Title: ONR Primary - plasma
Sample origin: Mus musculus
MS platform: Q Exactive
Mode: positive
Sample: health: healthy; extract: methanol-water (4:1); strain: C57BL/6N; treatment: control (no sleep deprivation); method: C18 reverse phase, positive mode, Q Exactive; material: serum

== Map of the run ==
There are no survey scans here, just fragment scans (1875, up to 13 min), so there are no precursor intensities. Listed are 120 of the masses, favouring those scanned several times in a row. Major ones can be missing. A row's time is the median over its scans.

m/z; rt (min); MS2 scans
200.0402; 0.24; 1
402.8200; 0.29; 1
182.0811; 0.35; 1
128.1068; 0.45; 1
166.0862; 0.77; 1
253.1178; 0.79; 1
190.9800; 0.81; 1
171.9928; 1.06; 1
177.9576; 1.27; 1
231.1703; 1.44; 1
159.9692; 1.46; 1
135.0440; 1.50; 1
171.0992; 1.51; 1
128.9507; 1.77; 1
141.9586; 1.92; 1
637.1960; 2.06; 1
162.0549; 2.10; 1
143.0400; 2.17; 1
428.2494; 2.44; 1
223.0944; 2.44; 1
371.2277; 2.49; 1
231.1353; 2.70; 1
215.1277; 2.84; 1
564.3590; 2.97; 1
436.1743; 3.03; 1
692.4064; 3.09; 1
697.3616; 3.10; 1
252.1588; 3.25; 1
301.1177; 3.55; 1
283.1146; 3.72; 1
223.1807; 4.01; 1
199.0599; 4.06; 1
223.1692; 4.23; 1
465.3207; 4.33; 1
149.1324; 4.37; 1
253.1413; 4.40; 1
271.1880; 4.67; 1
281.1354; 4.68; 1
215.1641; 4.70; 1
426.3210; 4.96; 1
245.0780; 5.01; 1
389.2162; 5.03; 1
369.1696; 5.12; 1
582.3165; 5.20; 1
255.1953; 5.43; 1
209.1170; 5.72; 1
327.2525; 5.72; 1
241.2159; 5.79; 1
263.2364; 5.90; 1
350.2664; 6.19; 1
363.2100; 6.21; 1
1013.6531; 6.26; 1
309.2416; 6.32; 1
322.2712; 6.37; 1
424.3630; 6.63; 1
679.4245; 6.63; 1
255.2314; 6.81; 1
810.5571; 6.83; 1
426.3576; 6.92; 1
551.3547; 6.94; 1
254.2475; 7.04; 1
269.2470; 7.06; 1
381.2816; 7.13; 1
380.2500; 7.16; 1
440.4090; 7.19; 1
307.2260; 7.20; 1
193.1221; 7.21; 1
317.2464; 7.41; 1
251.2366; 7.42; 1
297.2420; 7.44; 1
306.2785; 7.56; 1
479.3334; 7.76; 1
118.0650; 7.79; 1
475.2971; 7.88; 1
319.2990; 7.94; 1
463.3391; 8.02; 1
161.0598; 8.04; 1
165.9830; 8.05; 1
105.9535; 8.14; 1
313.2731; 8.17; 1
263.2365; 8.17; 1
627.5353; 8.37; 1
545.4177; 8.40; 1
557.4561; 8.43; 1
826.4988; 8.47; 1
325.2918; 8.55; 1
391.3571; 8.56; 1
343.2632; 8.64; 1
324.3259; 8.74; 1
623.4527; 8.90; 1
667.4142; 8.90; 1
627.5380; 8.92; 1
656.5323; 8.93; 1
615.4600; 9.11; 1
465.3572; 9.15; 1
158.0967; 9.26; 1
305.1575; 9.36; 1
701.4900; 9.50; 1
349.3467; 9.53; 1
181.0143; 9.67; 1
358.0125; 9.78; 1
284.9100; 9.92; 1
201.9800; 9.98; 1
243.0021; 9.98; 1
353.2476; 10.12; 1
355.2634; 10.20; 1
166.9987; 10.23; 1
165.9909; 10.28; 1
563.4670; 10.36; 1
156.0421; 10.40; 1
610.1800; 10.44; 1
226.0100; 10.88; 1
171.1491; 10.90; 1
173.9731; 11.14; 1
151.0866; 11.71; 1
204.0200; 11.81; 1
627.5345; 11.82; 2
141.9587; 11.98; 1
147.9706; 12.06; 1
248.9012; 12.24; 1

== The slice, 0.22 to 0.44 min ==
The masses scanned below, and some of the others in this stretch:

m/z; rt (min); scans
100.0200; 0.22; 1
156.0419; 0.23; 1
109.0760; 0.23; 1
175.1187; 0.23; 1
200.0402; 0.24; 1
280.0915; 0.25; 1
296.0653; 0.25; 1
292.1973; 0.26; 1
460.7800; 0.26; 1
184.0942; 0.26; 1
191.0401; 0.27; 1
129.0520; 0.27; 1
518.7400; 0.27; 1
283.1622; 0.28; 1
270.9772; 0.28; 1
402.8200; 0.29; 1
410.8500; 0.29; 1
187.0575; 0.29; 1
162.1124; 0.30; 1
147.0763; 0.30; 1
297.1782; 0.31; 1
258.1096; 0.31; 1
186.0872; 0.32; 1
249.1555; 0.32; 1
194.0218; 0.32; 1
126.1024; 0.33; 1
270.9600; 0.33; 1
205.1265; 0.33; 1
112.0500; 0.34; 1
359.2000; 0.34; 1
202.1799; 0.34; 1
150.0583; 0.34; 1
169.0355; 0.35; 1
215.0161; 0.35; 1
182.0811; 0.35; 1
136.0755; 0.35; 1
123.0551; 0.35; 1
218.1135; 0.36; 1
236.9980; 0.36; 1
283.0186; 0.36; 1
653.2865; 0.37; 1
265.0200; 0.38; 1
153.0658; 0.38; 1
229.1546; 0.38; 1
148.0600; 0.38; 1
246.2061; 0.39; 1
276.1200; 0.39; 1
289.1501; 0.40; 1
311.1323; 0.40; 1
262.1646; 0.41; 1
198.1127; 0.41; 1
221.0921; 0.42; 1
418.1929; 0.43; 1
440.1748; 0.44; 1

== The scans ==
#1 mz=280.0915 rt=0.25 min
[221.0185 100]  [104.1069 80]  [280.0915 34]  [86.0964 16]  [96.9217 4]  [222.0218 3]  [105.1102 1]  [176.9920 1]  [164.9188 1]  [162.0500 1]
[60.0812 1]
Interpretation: Best structure, with high confidence: Glycero-3-phosphocholine, C[N+](C)(C)CCOP(=O)([O-])OCC(O)CO (C8H20NO6P, [M+Na]+). Likely class: Glycerophospholipids.
Fragment ions: 86.0964 C5H12N+ loss of C3H8NaO6P; 104.1069 C5H14NO+ choline; 221.0185 C5H11NaO6P+ (*CCOP(=O)([O-])OCC(O)CO); 280.0915 precursor
Structure candidates for C8H20NO6P [M+Na]+, most likely first: Glycero-3-phosphocholine, C[N+](C)(C)CCOP(=O)([O-])OCC(O)CO: 98%; not listed: 2%

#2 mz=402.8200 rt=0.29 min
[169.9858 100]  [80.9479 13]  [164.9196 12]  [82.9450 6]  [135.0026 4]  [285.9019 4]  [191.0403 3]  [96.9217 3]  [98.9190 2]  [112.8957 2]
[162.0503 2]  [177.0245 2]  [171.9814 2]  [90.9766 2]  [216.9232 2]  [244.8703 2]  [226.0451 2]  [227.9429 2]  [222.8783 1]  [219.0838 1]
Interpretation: Likely inorganic or metal-containing ion.

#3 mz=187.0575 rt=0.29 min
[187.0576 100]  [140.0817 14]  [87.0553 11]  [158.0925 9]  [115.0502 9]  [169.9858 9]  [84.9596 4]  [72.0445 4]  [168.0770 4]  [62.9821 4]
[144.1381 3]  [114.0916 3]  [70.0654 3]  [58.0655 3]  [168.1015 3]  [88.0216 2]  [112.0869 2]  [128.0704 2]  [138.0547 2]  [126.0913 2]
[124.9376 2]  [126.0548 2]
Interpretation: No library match. No formula scored well. Fragments with one fitting formula: 115.0502 C4H7N2O2+.

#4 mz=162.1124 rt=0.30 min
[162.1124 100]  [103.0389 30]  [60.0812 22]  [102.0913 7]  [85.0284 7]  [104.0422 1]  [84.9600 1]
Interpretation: The ion is C7H16NO3+.
Fragment ions: 60.0812 C3H10N+ loss of C4H6O3; 85.0284 C4H5O2+; 102.0913 C5H12NO+ loss of C2H4O2; 103.0389 C4H7O3+ loss of C3H9N; 162.1124 precursor

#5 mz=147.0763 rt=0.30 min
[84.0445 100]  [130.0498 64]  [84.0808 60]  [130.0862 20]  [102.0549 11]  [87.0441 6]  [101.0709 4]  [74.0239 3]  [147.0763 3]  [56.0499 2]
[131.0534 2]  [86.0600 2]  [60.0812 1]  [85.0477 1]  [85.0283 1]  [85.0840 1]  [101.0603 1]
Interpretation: [M+H]+ of Glutamine (C5H10N2O3); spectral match. NC(=O)CCC(N)C(=O)O Regioisomers cannot be ruled out by MS2. Class: Organic acids and derivatives / Carboxylic acids and derivatives.
Fragment ions: 56.0499 C3H6N+ loss of C2H5NO3; 84.0445 C4H6NO+ loss of CH5NO2; 85.0283 C4H5O2+ loss of CH6N2O; 101.0709 C4H9N2O+ loss of CH2O2; 102.0549 C4H8NO2+ loss of CH3NO; 130.0498 C5H8NO3+ loss of NH3; 147.0763 precursor

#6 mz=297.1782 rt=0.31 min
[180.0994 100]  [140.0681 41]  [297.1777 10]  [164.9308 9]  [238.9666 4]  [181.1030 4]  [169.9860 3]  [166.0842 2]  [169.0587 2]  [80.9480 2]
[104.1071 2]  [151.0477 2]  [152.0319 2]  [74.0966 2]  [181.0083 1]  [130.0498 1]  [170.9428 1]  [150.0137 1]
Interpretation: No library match. Candidate ion formulas, none certain: C13H26N2NaO4+, score 0.08.

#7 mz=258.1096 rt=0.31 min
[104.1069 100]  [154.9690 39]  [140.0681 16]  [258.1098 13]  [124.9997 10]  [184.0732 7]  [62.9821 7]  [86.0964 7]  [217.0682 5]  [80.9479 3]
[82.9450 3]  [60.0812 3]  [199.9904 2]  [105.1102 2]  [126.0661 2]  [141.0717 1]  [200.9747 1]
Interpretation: Appears at about the same time as scan 1, and together they fit one molecule, C8H20NO6P, as [M+Na]+ there and [M+H]+ here. That would make the ion C8H21NO6P+.
Fragment ions: 86.0964 C5H12N+ loss of C3H9O6P; 104.1069 C5H14NO+ loss of C3H7O5P; 124.9997 C2H6O4P+ loss of C6H15NO2; 184.0732 C5H15NO4P+ loss of C3H6O2; 258.1098 precursor

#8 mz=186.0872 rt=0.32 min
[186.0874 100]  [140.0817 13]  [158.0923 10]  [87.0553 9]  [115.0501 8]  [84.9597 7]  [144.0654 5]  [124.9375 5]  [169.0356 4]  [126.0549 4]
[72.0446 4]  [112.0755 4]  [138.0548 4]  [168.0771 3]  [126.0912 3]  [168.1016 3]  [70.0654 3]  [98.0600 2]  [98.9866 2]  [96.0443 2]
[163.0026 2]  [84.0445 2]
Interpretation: The ion is C7H12N3O3+.
Fragment ions: 70.0654 C4H8N+ loss of C3H4N2O3; 72.0446 C3H6NO+ loss of C4H6N2O2; 84.0445 C4H6NO+ loss of C3H6N2O2; 87.0553 C3H7N2O+ loss of C4H5NO2; 96.0443 C5H6NO+ loss of C2H6N2O2; 98.0600 C5H8NO+ loss of C2H4N2O2; 112.0755 C6H10NO+ loss of CH2N2O2; 115.0501 C4H7N2O2+ loss of C3H5NO; 126.0549 C6H8NO2+ loss of CH4N2O; 140.0817 C6H10N3O+ loss of CH2O2; 144.0654 C6H10NO3+ loss of CH2N2; 158.0923 C6H12N3O2+ loss of CO; 168.0771 C7H10N3O2+ loss of H2O; 186.0874 precursor

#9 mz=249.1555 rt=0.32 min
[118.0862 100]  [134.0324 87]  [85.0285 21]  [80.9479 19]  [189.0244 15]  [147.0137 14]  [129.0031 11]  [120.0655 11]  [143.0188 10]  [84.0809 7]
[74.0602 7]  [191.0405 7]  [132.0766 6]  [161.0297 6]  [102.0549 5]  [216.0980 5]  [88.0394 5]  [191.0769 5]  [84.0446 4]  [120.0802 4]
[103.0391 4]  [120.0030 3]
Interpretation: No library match. No formula scored well. Fragments with one fitting formula: 120.0655 C4H10NO3+, 118.0862 C5H12NO2+, 102.0549 C4H8NO2+, 84.0809 C5H10N+, 74.0602 C3H8NO+.

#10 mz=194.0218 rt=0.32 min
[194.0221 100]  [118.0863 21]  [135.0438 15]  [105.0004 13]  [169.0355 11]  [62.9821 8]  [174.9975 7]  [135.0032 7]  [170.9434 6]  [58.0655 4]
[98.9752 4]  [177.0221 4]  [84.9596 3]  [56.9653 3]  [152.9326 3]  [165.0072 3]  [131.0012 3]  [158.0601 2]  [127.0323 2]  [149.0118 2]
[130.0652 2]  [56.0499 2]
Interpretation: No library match. No formula scored well. Fragments with one fitting formula: 58.0655 C3H8N+, 56.0499 C3H6N+.

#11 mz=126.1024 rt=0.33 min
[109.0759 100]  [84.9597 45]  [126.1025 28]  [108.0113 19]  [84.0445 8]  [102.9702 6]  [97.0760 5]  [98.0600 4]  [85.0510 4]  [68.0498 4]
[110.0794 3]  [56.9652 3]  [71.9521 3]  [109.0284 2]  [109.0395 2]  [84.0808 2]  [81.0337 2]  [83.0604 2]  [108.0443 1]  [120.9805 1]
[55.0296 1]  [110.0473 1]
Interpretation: Ion formula probably C6H12N3+. Another ion of the same compound would help confirm this.
Fragment ions: 97.0760 C5H9N2+ loss of CH3N; 109.0759 C6H9N2+ loss of NH3; 126.1025 precursor

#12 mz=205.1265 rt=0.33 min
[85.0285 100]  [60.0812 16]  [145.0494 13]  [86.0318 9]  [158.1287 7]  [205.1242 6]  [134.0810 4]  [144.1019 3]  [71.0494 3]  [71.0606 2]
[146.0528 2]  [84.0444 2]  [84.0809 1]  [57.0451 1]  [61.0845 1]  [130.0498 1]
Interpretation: The ion is C9H18NO4+. Likely class: Carboxylic acids and derivatives. What was isolated is the M+1 isotope of that ion.

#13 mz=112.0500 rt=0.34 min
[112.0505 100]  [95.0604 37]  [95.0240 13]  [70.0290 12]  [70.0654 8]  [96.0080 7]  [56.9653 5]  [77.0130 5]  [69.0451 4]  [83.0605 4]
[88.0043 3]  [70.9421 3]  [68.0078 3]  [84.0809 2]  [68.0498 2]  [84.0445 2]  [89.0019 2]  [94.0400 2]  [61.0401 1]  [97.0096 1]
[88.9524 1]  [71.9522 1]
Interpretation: Ion C4H6N3O+, likely [M+H]+ of C4H5N3O; structure open.

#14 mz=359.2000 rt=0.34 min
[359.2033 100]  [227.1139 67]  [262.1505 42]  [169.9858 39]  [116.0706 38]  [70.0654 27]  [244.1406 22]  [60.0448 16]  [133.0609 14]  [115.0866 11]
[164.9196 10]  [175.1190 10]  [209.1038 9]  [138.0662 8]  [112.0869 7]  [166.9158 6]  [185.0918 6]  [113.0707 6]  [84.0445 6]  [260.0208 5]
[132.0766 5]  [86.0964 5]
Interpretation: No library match. No formula scored well. Fragments with one fitting formula: 138.0662 C6H8N3O+, 116.0706 C5H10NO2+, 115.0866 C5H11N2O+, 113.0707 C5H9N2O+, 112.0869 C5H10N3+, 86.0964 C5H12N+, 84.0445 C4H6NO+, 70.0654 C4H8N+, 60.0448 C2H6NO+.

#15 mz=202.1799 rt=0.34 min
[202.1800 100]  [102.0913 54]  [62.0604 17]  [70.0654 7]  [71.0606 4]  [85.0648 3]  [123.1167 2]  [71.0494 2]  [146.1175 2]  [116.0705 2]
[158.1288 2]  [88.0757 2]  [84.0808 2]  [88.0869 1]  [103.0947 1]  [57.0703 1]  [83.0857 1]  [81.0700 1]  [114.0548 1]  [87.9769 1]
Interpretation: [M+H]+, C11H23NO2, CC1(C)CC(O)CC(C)(C)N1CCO, 4-Hydroxy-1-(2-hydroxyethyl)-2,2,6,6-tetramethylpiperidine [level 2] Stereochemistry is not determined.
Fragment ions: 62.0604 C2H8NO+ loss of C9H16O; 81.0700 C6H9+; 83.0857 C6H11+ loss of C5H13NO2; 84.0808 C5H10N+ tetrahydropyridinium (piperidine type); 85.0648 C5H9O+ loss of C6H15NO; 88.0757 C4H10NO+ loss of C7H14O; 102.0913 C5H12NO+ loss of C6H12O; 123.1167 C9H15+; 146.1175 C7H16NO2+ loss of C4H8; 202.1800 precursor

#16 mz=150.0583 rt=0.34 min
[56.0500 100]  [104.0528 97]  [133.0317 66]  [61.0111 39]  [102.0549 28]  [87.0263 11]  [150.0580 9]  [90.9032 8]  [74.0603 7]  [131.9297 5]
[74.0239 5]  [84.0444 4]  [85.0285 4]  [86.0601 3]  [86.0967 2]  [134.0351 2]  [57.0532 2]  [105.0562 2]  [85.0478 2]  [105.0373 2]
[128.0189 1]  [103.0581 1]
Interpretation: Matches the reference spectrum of Methionine. Formula C5H11NO2S, ion [M+H]+, structure CSCCC(N)C(=O)O. Class: Organic acids and derivatives > Carboxylic acids and derivatives.
Fragment ions: 56.0500 C3H6N+ loss of C2H6O2S; 61.0111 C2H5S+ loss of C3H7NO2; 74.0239 C2H4NO2+ loss of C3H8S; 74.0603 C3H8NO+ loss of C2H4OS; 84.0444 C4H6NO+; 85.0285 C4H5O2+; 87.0263 C4H7S+ loss of CH5NO2; 102.0549 C4H8NO2+ loss of CH4S; 104.0528 C4H10NS+ loss of CH2O2; 105.0373 C4H9OS+ loss of CH3NO; 133.0317 C5H9O2S+ loss of NH3; 150.0580 precursor

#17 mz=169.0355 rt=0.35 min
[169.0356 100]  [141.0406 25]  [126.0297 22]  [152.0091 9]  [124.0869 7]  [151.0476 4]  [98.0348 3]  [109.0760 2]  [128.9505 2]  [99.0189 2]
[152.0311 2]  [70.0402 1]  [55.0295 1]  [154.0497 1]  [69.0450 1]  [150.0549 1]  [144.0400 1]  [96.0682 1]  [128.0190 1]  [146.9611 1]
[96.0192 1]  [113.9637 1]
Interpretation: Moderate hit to Uric acid, O=c1[nH]c(=O)c2[nH]c(=O)[nH]c2[nH]1; C5H4N4O3 as [M+H]+. The formula is firmer than the structure. (Organoheterocyclic compounds / Imidazopyrimidines).
Fragment ions: 96.0192 C3H2N3O+ loss of C2H3NO2; 98.0348 C3H4N3O+ loss of C2HNO2; 99.0189 C3H3N2O2+ loss of C2H2N2O; 126.0297 C4H4N3O2+ loss of HNCO; 141.0406 C4H5N4O2+ loss of CO; 169.0356 precursor

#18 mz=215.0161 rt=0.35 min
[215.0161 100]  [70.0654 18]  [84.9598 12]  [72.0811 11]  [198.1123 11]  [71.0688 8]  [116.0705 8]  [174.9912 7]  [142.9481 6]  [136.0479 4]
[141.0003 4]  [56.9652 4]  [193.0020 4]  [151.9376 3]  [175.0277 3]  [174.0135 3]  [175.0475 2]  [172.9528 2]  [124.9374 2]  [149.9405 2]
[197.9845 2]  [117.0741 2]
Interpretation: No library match. No formula scored well.

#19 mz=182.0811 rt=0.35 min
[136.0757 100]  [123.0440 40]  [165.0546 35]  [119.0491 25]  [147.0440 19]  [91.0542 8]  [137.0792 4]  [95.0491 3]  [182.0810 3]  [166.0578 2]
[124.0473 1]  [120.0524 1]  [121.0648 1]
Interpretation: Tyrosine, C9H11NO3, [M+H]+, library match (level 2). SMILES OC(=O)C(N)Cc1ccc(O)cc1 No standard was run, so an isomer is possible. (Organic acids and derivatives > Carboxylic acids and derivatives).
Fragment ions: 91.0542 C7H7+ loss of C2H5NO3; 95.0491 C6H7O+ loss of C3H5NO2; 119.0491 C8H7O+ loss of CH5NO2; 121.0648 C8H9O+ loss of CH3NO2; 123.0440 C7H7O2+ loss of C2H5NO; 136.0757 C8H10NO+ loss of CH2O2; 147.0440 C9H7O2+ loss of H2O + NH3; 165.0546 C9H9O3+ loss of NH3; 182.0810 precursor

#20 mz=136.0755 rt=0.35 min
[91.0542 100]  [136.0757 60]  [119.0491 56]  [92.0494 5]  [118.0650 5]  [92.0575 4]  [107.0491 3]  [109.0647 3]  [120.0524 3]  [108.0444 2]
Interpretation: The ion is C8H10NO+. Possibly formed in the source.
Fragment ions: 91.0542 C7H7+ loss of CH3NO; 92.0494 C6H6N+ loss of C2H4O; 118.0650 C8H8N+ loss of H2O; 119.0491 C8H7O+ loss of NH3; 136.0757 precursor

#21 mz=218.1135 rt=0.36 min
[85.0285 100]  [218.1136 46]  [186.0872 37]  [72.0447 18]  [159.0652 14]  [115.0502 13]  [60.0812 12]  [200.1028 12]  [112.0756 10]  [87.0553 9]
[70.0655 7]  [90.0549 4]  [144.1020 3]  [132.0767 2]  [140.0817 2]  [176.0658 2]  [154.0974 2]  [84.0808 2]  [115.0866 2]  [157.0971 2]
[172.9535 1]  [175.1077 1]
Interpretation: The ion is C8H16N3O4+.
Fragment ions: 60.0812 C3H10N+ loss of C5H6N2O4; 70.0655 C4H8N+ loss of C4H8N2O4; 72.0447 C3H6NO+ loss of C5H10N2O3; 85.0285 C4H5O2+ loss of C4H11N3O2; 87.0553 C3H7N2O+ loss of C5H9NO3; 112.0756 C6H10NO+ loss of C2H6N2O3; 115.0502 C4H7N2O2+ loss of C4H9NO2; 159.0652 C7H11O4+ loss of CH5N3; 186.0872 C7H12N3O3+ loss of CH4O; 200.1028 C8H14N3O3+ loss of H2O; 218.1136 precursor

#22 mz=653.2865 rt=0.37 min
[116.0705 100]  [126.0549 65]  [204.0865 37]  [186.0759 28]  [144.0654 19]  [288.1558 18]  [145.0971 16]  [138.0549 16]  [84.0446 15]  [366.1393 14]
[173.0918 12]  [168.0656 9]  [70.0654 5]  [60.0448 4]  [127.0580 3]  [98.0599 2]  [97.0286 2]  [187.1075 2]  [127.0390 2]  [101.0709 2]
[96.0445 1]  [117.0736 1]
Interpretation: Ion C26H45N4O15+, likely [M+H]+ of C26H44N4O15; structure open. Likely class: Polypeptides.
Fragment ions: 70.0654 C4H8N+; 84.0446 C4H6NO+; 116.0705 C5H10NO2+; 126.0549 C6H8NO2+; 138.0549 C7H8NO2+; 144.0654 C6H10NO3+; 145.0971 C6H13N2O2+; 168.0656 C8H10NO3+; 173.0918 C7H13N2O3+; 186.0759 C8H12NO4+; 204.0865 C8H14NO5+; 288.1558 C12H22N3O5+; 366.1393 C14H24NO10+
Structure candidates for C26H44N4O15 [M+H]+, most likely first: CC(=O)NC1C(OC(C)C(N)C(=O)NC(C)C(=O)N2CCCC2C(=O)O)OC(CO)C(O)C1OC1OC(CO)C(O)C(O)C1O (in silico): 18%; not listed: 82%

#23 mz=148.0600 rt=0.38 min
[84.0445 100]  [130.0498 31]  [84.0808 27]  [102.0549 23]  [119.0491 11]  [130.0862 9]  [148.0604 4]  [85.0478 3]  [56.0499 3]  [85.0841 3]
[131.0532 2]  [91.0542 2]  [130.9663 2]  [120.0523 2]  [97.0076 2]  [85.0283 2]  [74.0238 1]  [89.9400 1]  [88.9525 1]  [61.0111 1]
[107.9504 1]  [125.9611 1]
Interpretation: Best structure, with high confidence: glutamic acid, NC(CCC(=O)O)C(=O)O (C5H9NO4, [M+H]+). Likely class: Carboxylic acids and derivatives.
Fragment ions: 84.0445 C4H6NO+ loss of CH2O2 + H2O; 102.0549 C4H8NO2+ loss of CH2O2; 130.0498 C5H8NO3+ loss of H2O; 148.0604 precursor
Structure candidates for C5H9NO4 [M+H]+, most likely first: glutamic acid, NC(CCC(=O)O)C(=O)O: 91%; not listed: 9%

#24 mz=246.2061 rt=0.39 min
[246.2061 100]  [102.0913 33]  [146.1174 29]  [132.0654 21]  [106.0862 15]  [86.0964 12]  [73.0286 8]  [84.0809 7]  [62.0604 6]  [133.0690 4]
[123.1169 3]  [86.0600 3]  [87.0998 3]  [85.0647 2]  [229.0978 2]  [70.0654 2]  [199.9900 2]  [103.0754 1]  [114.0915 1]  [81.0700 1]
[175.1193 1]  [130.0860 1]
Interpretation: The ion is C13H28NO3+.
Fragment ions: 62.0604 C2H8NO+ loss of C11H20O2; 70.0654 C4H8N+ loss of C9H20O3; 73.0286 C3H5O2+ loss of C10H23NO; 84.0809 C5H10N+ loss of C8H18O3; 85.0647 C5H9O+ loss of C8H19NO2; 86.0600 C4H8NO+ loss of C9H20O2; 86.0964 C5H12N+ loss of C8H16O3; 102.0913 C5H12NO+ loss of C8H16O2; 103.0754 C5H11O2+ loss of C8H17NO; 106.0862 C4H12NO2+ loss of C9H16O; 123.1169 C9H15+; 132.0654 C5H10NO3+ loss of C8H18; 146.1174 C7H16NO2+ loss of C6H12O; 246.2061 precursor
Structure candidates for C13H27NO3 [M+H]+, most likely first: CC1(C)CC(O)CC(C)(C)N1CCOCCO (in silico): 16%; CC(C)(O)CON1C(C)(C)CC(O)CC1(C)C: 6%; not listed: 78%

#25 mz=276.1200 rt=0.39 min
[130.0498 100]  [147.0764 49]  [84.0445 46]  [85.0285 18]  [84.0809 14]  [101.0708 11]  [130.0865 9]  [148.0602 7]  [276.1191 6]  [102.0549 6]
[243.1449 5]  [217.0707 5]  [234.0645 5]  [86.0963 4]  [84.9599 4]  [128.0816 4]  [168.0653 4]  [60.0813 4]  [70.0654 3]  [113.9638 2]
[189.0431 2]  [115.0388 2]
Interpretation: The ion is C10H18N3O6+. Likely class: Carboxylic acids and derivatives.
Fragment ions: 84.0445 C4H6NO+ loss of C6H12N2O5; 84.0809 C5H10N+ loss of C5H8N2O6; 85.0285 C4H5O2+ loss of C6H13N3O4; 86.0963 C5H12N+ loss of C5H6N2O6; 101.0708 C4H9N2O+ loss of C6H9NO5; 102.0549 C4H8NO2+ loss of C6H10N2O4; 128.0816 C5H10N3O+ loss of C5H8O5; 130.0498 C5H8NO3+ loss of C5H10N2O3; 130.0865 C6H12NO2+ loss of C4H6N2O4; 147.0764 C5H11N2O3+ loss of C5H7NO3; 148.0602 C5H10NO4+ loss of C5H8N2O2; 217.0707 C9H13O6+ loss of CH5N3; 276.1191 precursor

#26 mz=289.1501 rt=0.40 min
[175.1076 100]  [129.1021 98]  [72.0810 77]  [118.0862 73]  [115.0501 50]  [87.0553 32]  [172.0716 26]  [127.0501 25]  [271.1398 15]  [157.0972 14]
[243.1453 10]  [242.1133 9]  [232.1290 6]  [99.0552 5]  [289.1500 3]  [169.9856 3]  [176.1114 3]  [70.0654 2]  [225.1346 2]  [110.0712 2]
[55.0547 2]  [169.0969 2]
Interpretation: The ion is C11H21N4O5+. Likely class: Polypeptides.
Fragment ions: 72.0810 C4H10N+; 87.0553 C3H7N2O+; 99.0552 C4H7N2O+ loss of C7H14N2O4; 115.0501 C4H7N2O2+ loss of C7H14N2O3; 118.0862 C5H12NO2+ loss of C6H9N3O3; 127.0501 C5H7N2O2+ loss of C6H14N2O3; 129.1021 C6H13N2O+ loss of C5H8N2O4; 157.0972 C7H13N2O2+ loss of C4H8N2O3; 172.0716 C6H10N3O3+ loss of C5H11NO2; 175.1076 C7H15N2O3+ loss of C4H6N2O2; 232.1290 C9H18N3O4+ loss of C2H3NO; 242.1133 C10H16N3O4+ loss of CH5NO; 243.1453 C10H19N4O3+ loss of CH2O2; 271.1398 C11H19N4O4+ loss of H2O; 289.1500 precursor

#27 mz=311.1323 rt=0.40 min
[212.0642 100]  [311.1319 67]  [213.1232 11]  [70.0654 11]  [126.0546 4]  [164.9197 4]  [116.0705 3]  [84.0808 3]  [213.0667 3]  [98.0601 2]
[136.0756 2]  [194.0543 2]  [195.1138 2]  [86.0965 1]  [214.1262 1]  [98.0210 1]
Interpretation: Ion C11H20N4NaO5+, likely [M+Na]+ of C11H20N4O5; structure open.
Fragment ions: 70.0654 C4H8N+; 126.0546 C6H8NO2+ loss of C5H12N3NaO3; 212.0642 C6H11N3NaO4+ loss of C5H9NO; 213.1232 C10H17N2O3+ loss of CH3N2NaO2; 311.1319 precursor

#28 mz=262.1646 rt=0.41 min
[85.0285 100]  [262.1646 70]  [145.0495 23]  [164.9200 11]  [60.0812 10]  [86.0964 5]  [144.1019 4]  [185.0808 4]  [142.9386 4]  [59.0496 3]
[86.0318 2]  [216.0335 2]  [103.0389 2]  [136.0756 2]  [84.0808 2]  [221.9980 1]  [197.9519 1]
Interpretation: [M+H]+ of CAR 5:0;O, C12H23NO5 (rule-based lipid annotation). The places of the oxygens and of any double bond are not determined.
Fragment ions: 60.0812 C3H10N+; 85.0285 C4H5O2+ loss of C8H19NO3; 86.0964 C5H12N+ loss of C7H12O5; 144.1019 C7H14NO2+ loss of C5H10O3; 145.0495 C6H9O4+ loss of C6H15NO; 262.1646 precursor

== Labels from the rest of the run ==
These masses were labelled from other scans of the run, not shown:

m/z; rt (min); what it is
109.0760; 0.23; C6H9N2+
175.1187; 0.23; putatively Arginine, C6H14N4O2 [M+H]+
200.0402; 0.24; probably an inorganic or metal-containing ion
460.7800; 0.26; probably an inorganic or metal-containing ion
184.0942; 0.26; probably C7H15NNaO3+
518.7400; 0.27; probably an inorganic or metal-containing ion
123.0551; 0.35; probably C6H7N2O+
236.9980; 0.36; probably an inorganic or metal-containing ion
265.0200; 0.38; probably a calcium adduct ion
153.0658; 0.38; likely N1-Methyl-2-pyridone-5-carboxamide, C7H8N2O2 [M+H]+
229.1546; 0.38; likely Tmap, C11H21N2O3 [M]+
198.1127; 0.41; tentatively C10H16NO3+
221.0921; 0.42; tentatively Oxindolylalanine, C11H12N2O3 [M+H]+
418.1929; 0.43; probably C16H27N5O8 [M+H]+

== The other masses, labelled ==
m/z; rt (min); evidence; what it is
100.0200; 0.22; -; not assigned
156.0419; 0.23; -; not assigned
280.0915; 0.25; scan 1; Glycero-3-phosphocholine, C8H20NO6P [M+Na]+
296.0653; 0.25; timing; probably [M+K]+ of the molecule that gives 280.0915 (Glycero-3-phosphocholine)
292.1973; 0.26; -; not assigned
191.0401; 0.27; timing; probably [M+2Na-H]+ of the molecule that gives 147.0763 (putatively Glutamine)
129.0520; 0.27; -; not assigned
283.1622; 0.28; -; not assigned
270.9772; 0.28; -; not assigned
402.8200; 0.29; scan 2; probably an inorganic or metal-containing ion
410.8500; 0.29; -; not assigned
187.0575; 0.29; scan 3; not assigned
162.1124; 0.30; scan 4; C7H16NO3+
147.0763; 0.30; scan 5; putatively Glutamine, C5H10N2O3 [M+H]+
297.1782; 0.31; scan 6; not assigned
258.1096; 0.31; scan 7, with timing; probably [M+H]+ of the molecule that gives 280.0915 (Glycero-3-phosphocholine)
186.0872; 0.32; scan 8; C7H12N3O3+
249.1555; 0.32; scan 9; not assigned
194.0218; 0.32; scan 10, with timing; probably [M+2Na-H]+ of the molecule that gives 150.0583 (putatively Methionine)
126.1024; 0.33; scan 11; tentatively C6H12N3+
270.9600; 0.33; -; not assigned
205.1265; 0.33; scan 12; perhaps an isotope peak of C9H18NO4+
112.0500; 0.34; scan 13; probably C4H5N3O [M+H]+
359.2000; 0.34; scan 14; not assigned
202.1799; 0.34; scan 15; putatively 4-Hydroxy-1-(2-hydroxyethyl)-2,2,6,6-tetramethylpiperidine, C11H23NO2 [M+H]+, usually a lab contaminant
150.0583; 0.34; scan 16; putatively Methionine, C5H11NO2S [M+H]+
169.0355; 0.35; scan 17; tentatively Uric acid or an isomer, C5H4N4O3 [M+H]+
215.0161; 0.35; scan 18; not assigned
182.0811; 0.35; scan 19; putatively Tyrosine, C9H11NO3 [M+H]+
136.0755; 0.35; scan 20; C8H10NO+
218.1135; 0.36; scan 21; C8H16N3O4+
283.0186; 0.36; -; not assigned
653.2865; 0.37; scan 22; probably C26H44N4O15 [M+H]+
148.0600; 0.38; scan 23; glutamic acid, C5H9NO4 [M+H]+
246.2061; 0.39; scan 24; C13H28NO3+
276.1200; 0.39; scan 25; C10H18N3O6+
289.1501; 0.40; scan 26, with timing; probably [M+H]+ of the molecule that gives 311.1323 (C11H20N4O5)
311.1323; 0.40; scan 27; probably C11H20N4O5 [M+Na]+
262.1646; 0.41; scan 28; CAR 5:0;O, C12H23NO5 [M+H]+
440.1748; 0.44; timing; probably [M+Na]+ of the molecule that gives 418.1929 (C16H27N5O8)

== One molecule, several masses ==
- At 0.25 min, 3 masses probably come from one molecule, Glycero-3-phosphocholine (C8H20NO6P): 280.0915 [M+Na]+, 258.1096 [M+H]+ and 296.0653 [M+K]+.
- At 0.30 min, 2 masses probably come from one molecule, putatively Glutamine (C5H10N2O3): 147.0763 [M+H]+ and 191.0401 [M+2Na-H]+.
- At 0.34 min, 2 masses probably come from one molecule, putatively Methionine (C5H11NO2S): 150.0583 [M+H]+ and 194.0218 [M+2Na-H]+.
- At 0.40 min, 2 masses probably come from one molecule, C11H20N4O5: 311.1323 [M+Na]+ and 289.1501 [M+H]+.
- At 0.43 min, 2 masses probably come from one molecule, C16H27N5O8: 418.1929 [M+H]+ and 440.1748 [M+Na]+.